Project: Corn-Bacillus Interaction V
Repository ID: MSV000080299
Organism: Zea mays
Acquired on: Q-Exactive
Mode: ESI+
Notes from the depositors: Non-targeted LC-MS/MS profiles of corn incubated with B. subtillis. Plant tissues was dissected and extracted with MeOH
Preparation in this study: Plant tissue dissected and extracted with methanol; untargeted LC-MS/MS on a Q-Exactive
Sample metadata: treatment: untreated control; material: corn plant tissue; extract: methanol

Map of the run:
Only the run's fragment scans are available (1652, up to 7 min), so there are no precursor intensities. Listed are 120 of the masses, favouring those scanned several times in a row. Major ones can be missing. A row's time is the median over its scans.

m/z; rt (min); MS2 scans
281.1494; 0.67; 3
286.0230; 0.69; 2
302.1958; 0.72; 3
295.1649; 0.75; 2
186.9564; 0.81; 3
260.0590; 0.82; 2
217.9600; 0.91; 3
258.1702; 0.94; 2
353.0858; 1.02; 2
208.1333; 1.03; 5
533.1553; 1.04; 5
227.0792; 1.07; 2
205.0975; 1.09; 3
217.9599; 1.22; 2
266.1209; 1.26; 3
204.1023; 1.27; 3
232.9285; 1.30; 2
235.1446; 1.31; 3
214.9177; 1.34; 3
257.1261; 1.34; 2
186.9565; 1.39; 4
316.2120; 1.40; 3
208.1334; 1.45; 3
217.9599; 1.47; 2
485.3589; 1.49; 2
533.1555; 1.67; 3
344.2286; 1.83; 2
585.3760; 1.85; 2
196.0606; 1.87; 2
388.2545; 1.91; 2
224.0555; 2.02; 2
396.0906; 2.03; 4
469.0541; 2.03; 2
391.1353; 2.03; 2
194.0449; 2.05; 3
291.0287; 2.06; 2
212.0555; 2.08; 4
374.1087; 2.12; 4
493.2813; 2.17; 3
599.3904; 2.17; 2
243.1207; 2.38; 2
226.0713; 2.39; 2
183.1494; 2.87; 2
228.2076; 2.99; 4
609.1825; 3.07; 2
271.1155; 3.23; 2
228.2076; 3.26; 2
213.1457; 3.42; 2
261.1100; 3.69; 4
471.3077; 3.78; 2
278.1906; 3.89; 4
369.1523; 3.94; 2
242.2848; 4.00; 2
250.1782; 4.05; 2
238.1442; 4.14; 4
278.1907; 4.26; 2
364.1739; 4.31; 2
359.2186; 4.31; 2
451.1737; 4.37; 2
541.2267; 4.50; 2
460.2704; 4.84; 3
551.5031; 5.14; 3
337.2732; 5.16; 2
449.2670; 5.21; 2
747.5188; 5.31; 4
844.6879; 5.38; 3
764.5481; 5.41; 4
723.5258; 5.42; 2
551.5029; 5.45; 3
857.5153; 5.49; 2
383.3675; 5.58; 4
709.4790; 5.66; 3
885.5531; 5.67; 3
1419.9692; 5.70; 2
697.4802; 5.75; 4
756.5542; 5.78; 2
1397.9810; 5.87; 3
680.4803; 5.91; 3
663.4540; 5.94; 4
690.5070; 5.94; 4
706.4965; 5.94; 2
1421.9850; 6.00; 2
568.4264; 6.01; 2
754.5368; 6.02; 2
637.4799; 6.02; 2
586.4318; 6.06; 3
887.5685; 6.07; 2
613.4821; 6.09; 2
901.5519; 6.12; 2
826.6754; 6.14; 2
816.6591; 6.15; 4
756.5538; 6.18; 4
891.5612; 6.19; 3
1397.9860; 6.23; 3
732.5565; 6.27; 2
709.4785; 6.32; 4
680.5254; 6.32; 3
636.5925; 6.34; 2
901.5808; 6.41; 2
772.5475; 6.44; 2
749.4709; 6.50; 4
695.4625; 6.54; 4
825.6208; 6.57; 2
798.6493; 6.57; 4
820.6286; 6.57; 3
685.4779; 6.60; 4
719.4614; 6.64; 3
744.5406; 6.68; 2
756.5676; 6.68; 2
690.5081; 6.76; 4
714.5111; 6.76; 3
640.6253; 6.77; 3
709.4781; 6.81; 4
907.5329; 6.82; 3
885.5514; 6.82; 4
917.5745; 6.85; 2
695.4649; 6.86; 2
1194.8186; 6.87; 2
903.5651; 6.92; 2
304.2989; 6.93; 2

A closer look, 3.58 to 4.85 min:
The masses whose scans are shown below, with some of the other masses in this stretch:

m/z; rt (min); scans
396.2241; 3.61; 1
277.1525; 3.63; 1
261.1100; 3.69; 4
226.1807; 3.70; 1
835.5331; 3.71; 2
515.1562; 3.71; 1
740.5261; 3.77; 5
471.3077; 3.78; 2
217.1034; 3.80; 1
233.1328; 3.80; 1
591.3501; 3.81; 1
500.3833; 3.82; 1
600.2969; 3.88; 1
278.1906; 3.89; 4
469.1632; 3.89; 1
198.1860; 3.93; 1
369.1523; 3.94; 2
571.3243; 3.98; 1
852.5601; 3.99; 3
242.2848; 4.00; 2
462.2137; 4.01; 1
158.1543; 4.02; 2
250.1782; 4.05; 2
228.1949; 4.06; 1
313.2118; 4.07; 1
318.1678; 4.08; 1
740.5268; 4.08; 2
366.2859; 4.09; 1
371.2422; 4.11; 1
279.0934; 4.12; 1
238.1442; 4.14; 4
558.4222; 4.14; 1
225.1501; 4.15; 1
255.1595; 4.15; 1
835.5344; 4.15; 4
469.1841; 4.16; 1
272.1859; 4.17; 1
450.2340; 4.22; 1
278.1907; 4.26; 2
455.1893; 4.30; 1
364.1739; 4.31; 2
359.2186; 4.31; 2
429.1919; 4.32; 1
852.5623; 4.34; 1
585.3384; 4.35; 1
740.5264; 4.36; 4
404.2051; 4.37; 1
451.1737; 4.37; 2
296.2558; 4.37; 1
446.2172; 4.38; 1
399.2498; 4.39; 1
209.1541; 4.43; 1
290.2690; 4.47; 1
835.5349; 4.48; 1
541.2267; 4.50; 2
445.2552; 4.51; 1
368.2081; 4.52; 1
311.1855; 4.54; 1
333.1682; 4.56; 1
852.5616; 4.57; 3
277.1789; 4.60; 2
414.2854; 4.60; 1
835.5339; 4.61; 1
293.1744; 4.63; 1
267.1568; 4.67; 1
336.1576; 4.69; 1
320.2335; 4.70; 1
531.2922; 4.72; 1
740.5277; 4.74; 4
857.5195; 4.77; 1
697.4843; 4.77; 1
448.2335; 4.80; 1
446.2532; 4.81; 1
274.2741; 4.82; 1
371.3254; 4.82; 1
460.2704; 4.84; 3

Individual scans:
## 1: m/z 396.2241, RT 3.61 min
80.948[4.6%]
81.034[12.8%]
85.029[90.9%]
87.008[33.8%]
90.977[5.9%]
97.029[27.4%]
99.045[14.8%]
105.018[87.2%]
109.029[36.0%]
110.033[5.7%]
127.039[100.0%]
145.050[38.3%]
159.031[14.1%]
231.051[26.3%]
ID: Likely formula C17H30O9 ([M+NH4]+, ion C17H34NO9+). (p = 1.00).
Chance of each structure for C17H30O9 [M+NH4]+:
CCCCCCCCOC1OC(COC(=O)CC(=O)O)C(O)C(O)C1O (in silico) 0.17
none of these 0.83
Fragment ions:
81.034 = C5H5O+
85.029 = C4H5O2+
87.008 = C3H3O3+
97.029 = C5H5O2+
105.018 = C3H5O4+
109.029 = C6H5O2+
127.039 = C6H7O3+
145.050 = C6H9O4+
159.031 = C9H5NO2+•

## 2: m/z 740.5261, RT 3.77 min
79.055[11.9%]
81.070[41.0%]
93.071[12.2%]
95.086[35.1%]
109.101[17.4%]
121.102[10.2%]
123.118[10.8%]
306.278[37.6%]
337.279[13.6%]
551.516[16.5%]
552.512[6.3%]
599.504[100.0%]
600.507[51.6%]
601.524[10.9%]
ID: Fragments are those of a phosphatidylethanolamine. Mass fits PE 36:4, C41H74NO8P, as [M+H]+.
Fragment ions:
79.055 = C6H7+
81.070 = C6H9+
95.086 = C7H11+
109.101 = C8H13+
306.278 = C20H36NO+
599.504 = C39H67O4+

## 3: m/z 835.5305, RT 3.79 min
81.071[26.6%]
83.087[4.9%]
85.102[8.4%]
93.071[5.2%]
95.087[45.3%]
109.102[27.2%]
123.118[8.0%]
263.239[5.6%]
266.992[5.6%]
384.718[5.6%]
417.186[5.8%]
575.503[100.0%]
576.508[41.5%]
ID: Likely formula C43H79O13P ([M+H]+, ion C43H80O13P+). (p = 0.96). Likely class: Glycerophospholipids.
Fragment ions:
81.071 = C6H9+
85.102 = C6H13+
93.071 = C7H9+
95.087 = C7H11+
123.118 = C9H15+
575.503 = C37H67O4+

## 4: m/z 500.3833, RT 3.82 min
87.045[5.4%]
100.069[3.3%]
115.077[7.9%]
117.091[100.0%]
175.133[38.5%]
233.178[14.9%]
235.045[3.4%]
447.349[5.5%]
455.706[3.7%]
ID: Likely PPG (8), CC(O)COC(C)COC(C)COC(C)COC(C)COC(C)COC(C)COC(C)CO (C24H50O9, [M+NH4]+). (p = 0.75). Likely class: Organooxygen compounds.
Chance of each structure for C24H50O9 [M+NH4]+:
PPG (8), CC(O)COC(C)COC(C)COC(C)COC(C)COC(C)COC(C)COC(C)CO 0.75
OCCCOCCCOCCCOCCCOCCCOCCCOCCCOCCCO 0.05
CC(O)COC(C)COC(C)COC(C)COCC(C)OCC(C)OCC(C)OCC(C)O 0.04
none of these 0.16
Fragment ions:
87.045 = C4H7O2+
117.091 = C6H13O2+
175.133 = C9H19O3+
233.178 = C15H23NO+•

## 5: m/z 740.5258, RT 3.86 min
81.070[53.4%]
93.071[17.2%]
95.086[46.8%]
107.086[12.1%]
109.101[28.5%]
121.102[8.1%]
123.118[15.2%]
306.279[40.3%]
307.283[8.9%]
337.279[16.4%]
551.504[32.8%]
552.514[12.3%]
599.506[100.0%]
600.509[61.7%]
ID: Fragments are those of a phosphatidylethanolamine. Mass fits PE 36:4, C41H74NO8P, as [M+H]+. Only the total of carbons and double bonds is known.
Fragment ions:
81.070 = C6H9+
95.086 = C7H11+
107.086 = C8H11+
109.101 = C8H13+
121.102 = C9H13+
306.279 = C20H36NO+
551.504 = C35H67O4+
552.514 = C38H66NO+
599.506 = C39H67O4+
600.509 = C35H71NO4P+

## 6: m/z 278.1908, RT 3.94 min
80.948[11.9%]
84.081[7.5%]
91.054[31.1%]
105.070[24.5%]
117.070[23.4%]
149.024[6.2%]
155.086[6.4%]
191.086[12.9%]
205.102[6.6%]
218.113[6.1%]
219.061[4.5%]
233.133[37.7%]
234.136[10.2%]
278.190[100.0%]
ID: Composition C20H24N+; not identified further. (p = 1.00). Likely class: Dibenzocycloheptenes.
Fragment ions:
84.081 = C5H10N+
91.054 = C7H7+
105.070 = C8H9+
117.070 = C9H9+
155.086 = C12H11+
191.086 = C15H11+ loss of C5H13N
205.102 = C16H13+ loss of C4H11N
233.133 = C18H17+ loss of C2H7N
278.190 = C20H24N+ precursor

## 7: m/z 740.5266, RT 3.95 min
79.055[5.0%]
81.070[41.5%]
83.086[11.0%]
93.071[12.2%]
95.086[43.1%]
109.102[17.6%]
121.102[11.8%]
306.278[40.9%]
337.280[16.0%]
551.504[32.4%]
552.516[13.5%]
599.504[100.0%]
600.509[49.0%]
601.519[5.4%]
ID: [M+H]+ of PE 36:4, C41H74NO8P (rule-based lipid annotation). Only the total of carbons and double bonds is known.
Fragment ions:
79.055 = C6H7+
81.070 = C6H9+
83.086 = C6H11+
93.071 = C7H9+
95.086 = C7H11+
306.278 = C20H36NO+
551.504 = C35H67O4+
552.516 = C38H66NO+
599.504 = C39H67O4+
601.519 = C39H69O4+

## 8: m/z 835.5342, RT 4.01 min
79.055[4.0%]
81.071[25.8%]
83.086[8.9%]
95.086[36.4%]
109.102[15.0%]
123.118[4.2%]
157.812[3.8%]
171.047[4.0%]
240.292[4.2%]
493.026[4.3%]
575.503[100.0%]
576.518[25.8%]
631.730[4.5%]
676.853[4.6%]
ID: Likely formula C43H79O13P ([M+H]+, ion C43H80O13P+). (p = 0.96).
Fragment ions:
81.071 = C6H9+
83.086 = C6H11+
95.086 = C7H11+
109.102 = C8H13+
123.118 = C9H15+
575.503 = C37H67O4+

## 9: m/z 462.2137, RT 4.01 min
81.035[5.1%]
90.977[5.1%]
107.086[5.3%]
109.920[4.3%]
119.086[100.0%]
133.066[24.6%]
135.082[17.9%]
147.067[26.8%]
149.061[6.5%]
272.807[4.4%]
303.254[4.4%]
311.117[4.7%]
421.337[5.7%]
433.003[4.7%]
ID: Composition C24H32NO8+; not identified further. This scan alone may not settle the call. (p = 0.91).
Fragment ions:
107.086 = C8H11+
119.086 = C9H11+

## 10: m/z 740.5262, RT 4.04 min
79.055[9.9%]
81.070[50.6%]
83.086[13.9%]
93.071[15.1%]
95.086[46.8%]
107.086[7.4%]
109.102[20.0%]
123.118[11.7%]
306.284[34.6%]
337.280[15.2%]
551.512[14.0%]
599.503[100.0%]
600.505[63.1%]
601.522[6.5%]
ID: Level 3: PE 36:4 | C41H74NO8P | [M+H]+.
Fragment ions:
79.055 = C6H7+
81.070 = C6H9+
83.086 = C6H11+
93.071 = C7H9+
95.086 = C7H11+
107.086 = C8H11+
599.503 = C39H67O4+
601.522 = C39H69O4+

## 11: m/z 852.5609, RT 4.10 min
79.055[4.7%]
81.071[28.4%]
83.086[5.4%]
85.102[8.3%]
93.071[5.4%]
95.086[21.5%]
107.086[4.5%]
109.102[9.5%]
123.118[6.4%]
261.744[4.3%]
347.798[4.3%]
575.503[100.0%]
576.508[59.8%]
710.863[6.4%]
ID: Lipid: PI 34:2 (C43H79O13P, [M+NH4]+). Sum composition; the individual chains are not resolved.
Fragment ions:
79.055 = C6H7+
81.071 = C6H9+
83.086 = C6H11+
85.102 = C6H13+
93.071 = C7H9+
95.086 = C7H11+
107.086 = C8H11+
109.102 = C8H13+
123.118 = C9H15+
575.503 = C37H67O4+

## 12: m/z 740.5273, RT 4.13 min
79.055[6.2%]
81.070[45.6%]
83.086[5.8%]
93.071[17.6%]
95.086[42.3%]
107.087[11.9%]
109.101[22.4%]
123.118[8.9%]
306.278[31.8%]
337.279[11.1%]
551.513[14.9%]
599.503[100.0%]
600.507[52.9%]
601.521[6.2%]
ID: Lipid: PE 36:4 (C41H74NO8P, [M+H]+). Only the total of carbons and double bonds is known.
Fragment ions:
79.055 = C6H7+
81.070 = C6H9+
83.086 = C6H11+
93.071 = C7H9+
95.086 = C7H11+
109.101 = C8H13+
123.118 = C9H15+
306.278 = C20H36NO+
599.503 = C39H67O4+
601.521 = C39H69O4+

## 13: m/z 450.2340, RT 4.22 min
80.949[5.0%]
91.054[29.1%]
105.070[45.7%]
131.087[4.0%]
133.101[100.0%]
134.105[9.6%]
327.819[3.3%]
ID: Likely formula C20H32O10 ([M+NH4]+, ion C20H36NO10+). (p = 0.85). Likely class: Carboxylic acids and derivatives. This scan alone may not settle the call.
Chance of each structure for C20H32O10 [M+NH4]+:
5,6,7,8-tetraacetyloxydodecanoic acid, CCCCC(OC(C)=O)C(OC(C)=O)C(OC(C)=O)C(CCCC(=O)O)OC(C)=O 0.07
CC(=O)OCCC(CC(CC(CC(C)OC(C)=O)OC(C)=O)OC(C)=O)OC(C)=O (in silico) 0.04
none of these 0.89
Fragment ions:
91.054 = C7H7+
105.070 = C8H9+
133.101 = C10H13+

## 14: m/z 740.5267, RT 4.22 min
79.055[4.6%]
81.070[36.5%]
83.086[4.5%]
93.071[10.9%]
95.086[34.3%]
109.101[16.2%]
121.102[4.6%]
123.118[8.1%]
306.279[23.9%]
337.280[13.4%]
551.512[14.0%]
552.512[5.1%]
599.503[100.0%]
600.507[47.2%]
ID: Fragments are those of a phosphatidylethanolamine. Mass fits PE 36:4, C41H74NO8P, as [M+H]+. Only the total of carbons and double bonds is known.
Fragment ions:
79.055 = C6H7+
81.070 = C6H9+
83.086 = C6H11+
93.071 = C7H9+
95.086 = C7H11+
109.101 = C8H13+
121.102 = C9H13+
123.118 = C9H15+
306.279 = C20H36NO+
599.503 = C39H67O4+

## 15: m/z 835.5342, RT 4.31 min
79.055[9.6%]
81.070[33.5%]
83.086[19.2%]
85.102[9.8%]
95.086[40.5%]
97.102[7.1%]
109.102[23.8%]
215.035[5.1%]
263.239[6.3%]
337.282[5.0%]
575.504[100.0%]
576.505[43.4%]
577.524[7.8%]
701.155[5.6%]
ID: Likely formula C43H79O13P ([M+H]+, ion C43H80O13P+). (p = 0.96). Likely class: Glycerophospholipids.
Fragment ions:
79.055 = C6H7+
81.070 = C6H9+
83.086 = C6H11+
85.102 = C6H13+
95.086 = C7H11+
97.102 = C7H13+
109.102 = C8H13+
215.035 = C12H7O4+
575.504 = C37H67O4+

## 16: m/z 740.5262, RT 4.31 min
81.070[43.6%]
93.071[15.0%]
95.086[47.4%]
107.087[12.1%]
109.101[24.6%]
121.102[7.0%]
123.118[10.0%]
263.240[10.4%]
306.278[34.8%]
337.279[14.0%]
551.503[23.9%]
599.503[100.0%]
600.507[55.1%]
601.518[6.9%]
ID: Level 3: PE 36:4 | C41H74NO8P | [M+H]+.
Fragment ions:
81.070 = C6H9+
93.071 = C7H9+
95.086 = C7H11+
109.101 = C8H13+
121.102 = C9H13+
123.118 = C9H15+
306.278 = C20H36NO+
551.503 = C35H67O4+
599.503 = C39H67O4+
601.518 = C39H69O4+

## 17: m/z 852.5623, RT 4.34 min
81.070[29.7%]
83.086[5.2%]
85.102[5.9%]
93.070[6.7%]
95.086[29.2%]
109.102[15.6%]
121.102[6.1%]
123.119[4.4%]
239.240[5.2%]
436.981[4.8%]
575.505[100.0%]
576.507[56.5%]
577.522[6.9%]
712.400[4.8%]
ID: PI 34:2, C43H79O13P, [M+NH4]+; phosphatidylinositol by its class-specific fragments.
Fragment ions:
81.070 = C6H9+
83.086 = C6H11+
85.102 = C6H13+
93.070 = C7H9+
95.086 = C7H11+
575.505 = C37H67O4+
712.400 = C33H63NO13P+

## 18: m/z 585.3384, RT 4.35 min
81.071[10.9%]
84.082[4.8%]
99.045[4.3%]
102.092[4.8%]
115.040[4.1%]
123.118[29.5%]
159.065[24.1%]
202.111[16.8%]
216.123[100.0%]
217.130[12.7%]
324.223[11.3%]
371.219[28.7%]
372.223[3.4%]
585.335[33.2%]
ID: Ion formula probably C29H49N2O10+. (p = 0.58).
Fragment ions:
81.071 = C6H9+
84.082 = C5H10N+
99.045 = C5H7O2+
102.092 = C5H12NO+
115.040 = C5H7O3+
159.065 = C7H11O4+
202.111 = C12H14N2O+•
216.123 = C10H18NO4+
371.219 = C18H31N2O6+
585.335 = C29H49N2O10+ precursor

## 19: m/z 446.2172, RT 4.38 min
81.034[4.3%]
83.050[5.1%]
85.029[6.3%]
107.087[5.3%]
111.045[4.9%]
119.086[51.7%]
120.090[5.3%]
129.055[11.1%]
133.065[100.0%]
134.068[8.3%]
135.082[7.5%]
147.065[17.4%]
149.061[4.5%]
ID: Ion formula probably C24H32NO7+. Another ion of the same compound would help confirm this. (p = 0.89).
Fragment ions:
81.034 = C5H5O+
83.050 = C5H7O+
85.029 = C4H5O2+
107.087 = C8H11+
119.086 = C9H11+
129.055 = C6H9O3+
133.065 = C9H9O+
147.065 = C6H11O4+

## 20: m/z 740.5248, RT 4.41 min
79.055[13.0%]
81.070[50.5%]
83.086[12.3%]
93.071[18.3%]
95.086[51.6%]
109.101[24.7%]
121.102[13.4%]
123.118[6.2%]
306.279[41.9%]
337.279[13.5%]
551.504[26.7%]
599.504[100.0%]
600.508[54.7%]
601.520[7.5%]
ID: phosphatidylethanolamine; PE 36:4; C41H74NO8P; [M+H]+. Only the total of carbons and double bonds is known.
Fragment ions:
79.055 = C6H7+
81.070 = C6H9+
83.086 = C6H11+
95.086 = C7H11+
109.101 = C8H13+
123.118 = C9H15+
306.279 = C20H36NO+
551.504 = C35H67O4+
599.504 = C39H67O4+
601.520 = C39H69O4+

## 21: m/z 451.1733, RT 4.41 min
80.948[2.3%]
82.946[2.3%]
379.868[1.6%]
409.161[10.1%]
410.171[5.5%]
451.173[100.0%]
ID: Composition C24H28NaO7+; not identified further. (p = 0.91).
Fragment ions:
409.161 = C22H26NaO6+ loss of C2H2O
451.173 = C24H28NaO7+ precursor

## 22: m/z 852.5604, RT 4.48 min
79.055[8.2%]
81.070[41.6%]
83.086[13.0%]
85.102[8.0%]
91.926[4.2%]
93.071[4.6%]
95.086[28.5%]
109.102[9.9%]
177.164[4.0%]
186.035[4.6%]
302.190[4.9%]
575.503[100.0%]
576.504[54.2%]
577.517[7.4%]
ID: [M+NH4]+ of PI 34:2, C43H79O13P (rule-based lipid annotation). Sum composition; the individual chains are not resolved.
Fragment ions:
79.055 = C6H7+
81.070 = C6H9+
83.086 = C6H11+
85.102 = C6H13+
93.071 = C7H9+
95.086 = C7H11+
109.102 = C8H13+
177.164 = C13H21+
302.190 = C22H24N+
575.503 = C37H67O4+
577.517 = C37H69O4+

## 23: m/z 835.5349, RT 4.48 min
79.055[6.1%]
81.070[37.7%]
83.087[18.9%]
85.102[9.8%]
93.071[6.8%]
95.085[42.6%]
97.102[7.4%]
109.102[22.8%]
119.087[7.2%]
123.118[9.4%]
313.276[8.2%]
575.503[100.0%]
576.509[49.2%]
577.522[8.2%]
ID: Likely formula C43H79O13P ([M+H]+, ion C43H80O13P+). (p = 0.97).
Fragment ions:
79.055 = C6H7+
81.070 = C6H9+
83.087 = C6H11+
85.102 = C6H13+
95.085 = C7H11+
97.102 = C7H13+
123.118 = C9H15+
575.503 = C37H67O4+
577.522 = C37H69O4+

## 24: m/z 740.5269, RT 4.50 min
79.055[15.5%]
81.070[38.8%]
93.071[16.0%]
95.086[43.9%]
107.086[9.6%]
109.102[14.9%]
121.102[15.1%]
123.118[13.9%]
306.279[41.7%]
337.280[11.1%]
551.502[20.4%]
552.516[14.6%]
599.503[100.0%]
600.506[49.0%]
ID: PE 36:4, C41H74NO8P, [M+H]+; phosphatidylethanolamine by its class-specific fragments. Only the total of carbons and double bonds is known.
Fragment ions:
79.055 = C6H7+
81.070 = C6H9+
93.071 = C7H9+
95.086 = C7H11+
107.086 = C8H11+
109.102 = C8H13+
306.279 = C20H36NO+
551.502 = C35H67O4+
552.516 = C38H66NO+
599.503 = C39H67O4+

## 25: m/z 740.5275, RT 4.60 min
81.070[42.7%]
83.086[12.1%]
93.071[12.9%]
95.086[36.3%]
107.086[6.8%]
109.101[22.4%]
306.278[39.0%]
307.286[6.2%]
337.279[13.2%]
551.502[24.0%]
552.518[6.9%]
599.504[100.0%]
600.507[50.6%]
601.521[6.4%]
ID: [M+H]+ of PE 36:4, C41H74NO8P (rule-based lipid annotation). Only the total of carbons and double bonds is known.
Fragment ions:
81.070 = C6H9+
83.086 = C6H11+
93.071 = C7H9+
95.086 = C7H11+
107.086 = C8H11+
109.101 = C8H13+
306.278 = C20H36NO+
551.502 = C35H67O4+
599.504 = C39H67O4+
601.521 = C39H69O4+

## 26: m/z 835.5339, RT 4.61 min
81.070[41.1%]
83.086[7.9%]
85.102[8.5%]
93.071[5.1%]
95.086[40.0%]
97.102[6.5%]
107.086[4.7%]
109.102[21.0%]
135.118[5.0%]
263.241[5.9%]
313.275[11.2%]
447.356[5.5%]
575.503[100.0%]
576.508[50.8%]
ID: Likely formula C43H79O13P ([M+H]+, ion C43H80O13P+). (p = 0.95). Likely class: Glycerophospholipids.
Fragment ions:
81.070 = C6H9+
83.086 = C6H11+
85.102 = C6H13+
93.071 = C7H9+
95.086 = C7H11+
97.102 = C7H13+
107.086 = C8H11+
109.102 = C8H13+
135.118 = C10H15+
313.275 = C19H37O3+
575.503 = C37H67O4+

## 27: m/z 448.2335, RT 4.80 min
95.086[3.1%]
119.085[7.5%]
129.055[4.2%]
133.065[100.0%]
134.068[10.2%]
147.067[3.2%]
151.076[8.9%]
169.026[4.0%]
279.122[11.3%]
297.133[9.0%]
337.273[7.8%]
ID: Likely formula C24H30O7 ([M+NH4]+, ion C24H34NO7+). (p = 0.75).
Fragment ions:
119.085 = C9H11+
129.055 = C6H9O3+
133.065 = C9H9O+
151.076 = C9H11O2+
279.122 = C15H19O5+
297.133 = C15H21O6+

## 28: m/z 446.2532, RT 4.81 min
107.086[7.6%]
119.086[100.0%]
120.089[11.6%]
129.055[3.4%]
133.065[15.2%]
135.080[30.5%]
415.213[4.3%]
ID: Likely formula C25H32O6 ([M+NH4]+, ion C25H36NO6+). (p = 0.90).
Chance of each structure for C25H32O6 [M+NH4]+:
Cc1ccc(C2OC(C(O)CO)C3OC(c4ccc(C)c(C)c4)OC(C)C3O2)cc1C 0.13
Cc1ccc(C2OC3COC(c4ccc(C(C)C)cc4)OC3C(C(O)CO)O2)cc1C 0.09
Cc1ccc(C2OCC3OC(c4ccc(C(C)C)cc4)OC(C(O)CO)C3O2)cc1C 0.05
none of these 0.73
Fragment ions:
107.086 = C8H11+
119.086 = C9H11+
133.065 = C9H9O+
135.080 = C9H11O+
415.213 = C24H31O6+ loss of CH5N

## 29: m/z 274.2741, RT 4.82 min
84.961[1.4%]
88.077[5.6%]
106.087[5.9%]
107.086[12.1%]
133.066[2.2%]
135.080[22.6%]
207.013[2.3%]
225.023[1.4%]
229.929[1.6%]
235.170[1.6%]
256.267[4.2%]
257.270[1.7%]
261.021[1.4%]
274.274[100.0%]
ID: Composition C16H36NO2+; not identified further.

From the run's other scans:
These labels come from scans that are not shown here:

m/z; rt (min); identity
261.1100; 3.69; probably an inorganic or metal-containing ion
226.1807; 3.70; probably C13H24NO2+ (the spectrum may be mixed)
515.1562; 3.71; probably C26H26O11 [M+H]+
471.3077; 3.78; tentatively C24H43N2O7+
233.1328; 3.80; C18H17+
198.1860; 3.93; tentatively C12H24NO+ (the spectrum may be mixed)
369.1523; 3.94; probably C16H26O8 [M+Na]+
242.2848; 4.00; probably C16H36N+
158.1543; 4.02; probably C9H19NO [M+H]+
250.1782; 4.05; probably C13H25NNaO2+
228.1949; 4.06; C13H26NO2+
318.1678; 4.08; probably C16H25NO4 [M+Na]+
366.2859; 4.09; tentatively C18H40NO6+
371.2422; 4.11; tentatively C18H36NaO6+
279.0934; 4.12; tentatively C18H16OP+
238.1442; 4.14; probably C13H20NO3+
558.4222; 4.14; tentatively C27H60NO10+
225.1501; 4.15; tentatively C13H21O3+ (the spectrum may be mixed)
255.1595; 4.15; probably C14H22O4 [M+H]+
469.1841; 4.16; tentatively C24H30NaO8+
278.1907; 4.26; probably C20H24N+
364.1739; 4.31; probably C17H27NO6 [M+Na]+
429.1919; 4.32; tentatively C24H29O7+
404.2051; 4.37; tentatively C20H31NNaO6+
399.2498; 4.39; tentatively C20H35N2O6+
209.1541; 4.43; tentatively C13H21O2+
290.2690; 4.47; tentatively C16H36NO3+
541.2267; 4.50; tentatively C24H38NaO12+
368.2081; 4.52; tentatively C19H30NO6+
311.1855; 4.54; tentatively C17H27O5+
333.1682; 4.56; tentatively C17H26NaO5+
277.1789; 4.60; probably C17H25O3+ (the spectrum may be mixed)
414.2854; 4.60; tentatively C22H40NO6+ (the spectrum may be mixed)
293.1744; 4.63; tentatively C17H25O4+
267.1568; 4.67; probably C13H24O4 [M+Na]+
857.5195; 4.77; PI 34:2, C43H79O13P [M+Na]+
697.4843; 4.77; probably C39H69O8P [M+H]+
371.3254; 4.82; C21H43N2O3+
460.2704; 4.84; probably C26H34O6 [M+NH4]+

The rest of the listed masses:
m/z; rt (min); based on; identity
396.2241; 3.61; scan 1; probably C17H30O9 [M+NH4]+
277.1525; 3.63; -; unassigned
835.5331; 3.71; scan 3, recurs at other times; probably C43H79O13P [M+H]+ (perhaps background, or a peak's tail)
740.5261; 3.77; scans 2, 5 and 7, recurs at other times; PE 36:4, C41H74NO8P [M+H]+ (perhaps background, or a peak's tail)
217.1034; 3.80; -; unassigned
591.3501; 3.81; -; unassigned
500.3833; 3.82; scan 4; likely PPG (8), C24H50O9 [M+NH4]+, usually a lab contaminant
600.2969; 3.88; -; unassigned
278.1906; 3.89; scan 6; C20H24N+
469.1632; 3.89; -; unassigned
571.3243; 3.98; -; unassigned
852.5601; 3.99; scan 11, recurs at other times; PI 34:2, C43H79O13P [M+NH4]+ (perhaps background, or a peak's tail)
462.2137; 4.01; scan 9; probably C24H32NO8+
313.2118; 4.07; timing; probably [M+NH4]+ of the molecule that gives 318.1678 (C16H25NO4)
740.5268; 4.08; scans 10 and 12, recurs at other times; PE 36:4, C41H74NO8P [M+H]+ (perhaps background, or a peak's tail)
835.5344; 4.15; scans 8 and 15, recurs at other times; probably C43H79O13P [M+H]+ (perhaps background, or a peak's tail)
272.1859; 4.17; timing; probably [M+NH4]+ of the molecule that gives 255.1595 (C14H22O4)
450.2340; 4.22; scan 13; probably C20H32O10 [M+NH4]+
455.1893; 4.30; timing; probably [M+Na]+ of the molecule that gives 450.2340 (C20H32O10)
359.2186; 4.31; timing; probably [M+NH4]+ of the molecule that gives 364.1739 (C17H27NO6)
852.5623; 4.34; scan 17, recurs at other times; PI 34:2, C43H79O13P [M+NH4]+ (perhaps background, or a peak's tail)
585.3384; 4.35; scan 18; tentatively C29H49N2O10+
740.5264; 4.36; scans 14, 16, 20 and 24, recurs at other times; PE 36:4, C41H74NO8P [M+H]+ (perhaps background, or a peak's tail)
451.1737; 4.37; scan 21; C24H28NaO7+
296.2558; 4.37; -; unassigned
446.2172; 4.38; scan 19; tentatively C24H32NO7+
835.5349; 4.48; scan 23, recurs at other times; probably C43H79O13P [M+H]+ (perhaps background, or a peak's tail)
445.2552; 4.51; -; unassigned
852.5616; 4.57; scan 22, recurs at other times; PI 34:2, C43H79O13P [M+NH4]+ (perhaps background, or a peak's tail)
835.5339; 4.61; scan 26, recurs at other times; probably C43H79O13P [M+H]+ (perhaps background, or a peak's tail)
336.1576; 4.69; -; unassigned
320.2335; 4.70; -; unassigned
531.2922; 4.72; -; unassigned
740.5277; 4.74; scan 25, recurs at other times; PE 36:4, C41H74NO8P [M+H]+ (perhaps background, or a peak's tail)
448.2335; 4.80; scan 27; probably C24H30O7 [M+NH4]+
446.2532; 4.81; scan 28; probably C25H32O6 [M+NH4]+
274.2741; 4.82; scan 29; probably C16H36NO2+

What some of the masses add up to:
- At 4.08 min, 2 masses probably come from one molecule, C16H25NO4: 318.1678 [M+Na]+ and 313.2118 [M+NH4]+.
- At 4.15 min, 2 masses probably come from one molecule, C14H22O4: 255.1595 [M+H]+ and 272.1859 [M+NH4]+.
- At 4.22 min, 2 masses probably come from one molecule, C20H32O10: 450.2340 [M+NH4]+ and 455.1893 [M+Na]+.
- At 4.31 min, 2 masses probably come from one molecule, C17H27NO6: 364.1739 [M+Na]+ and 359.2186 [M+NH4]+.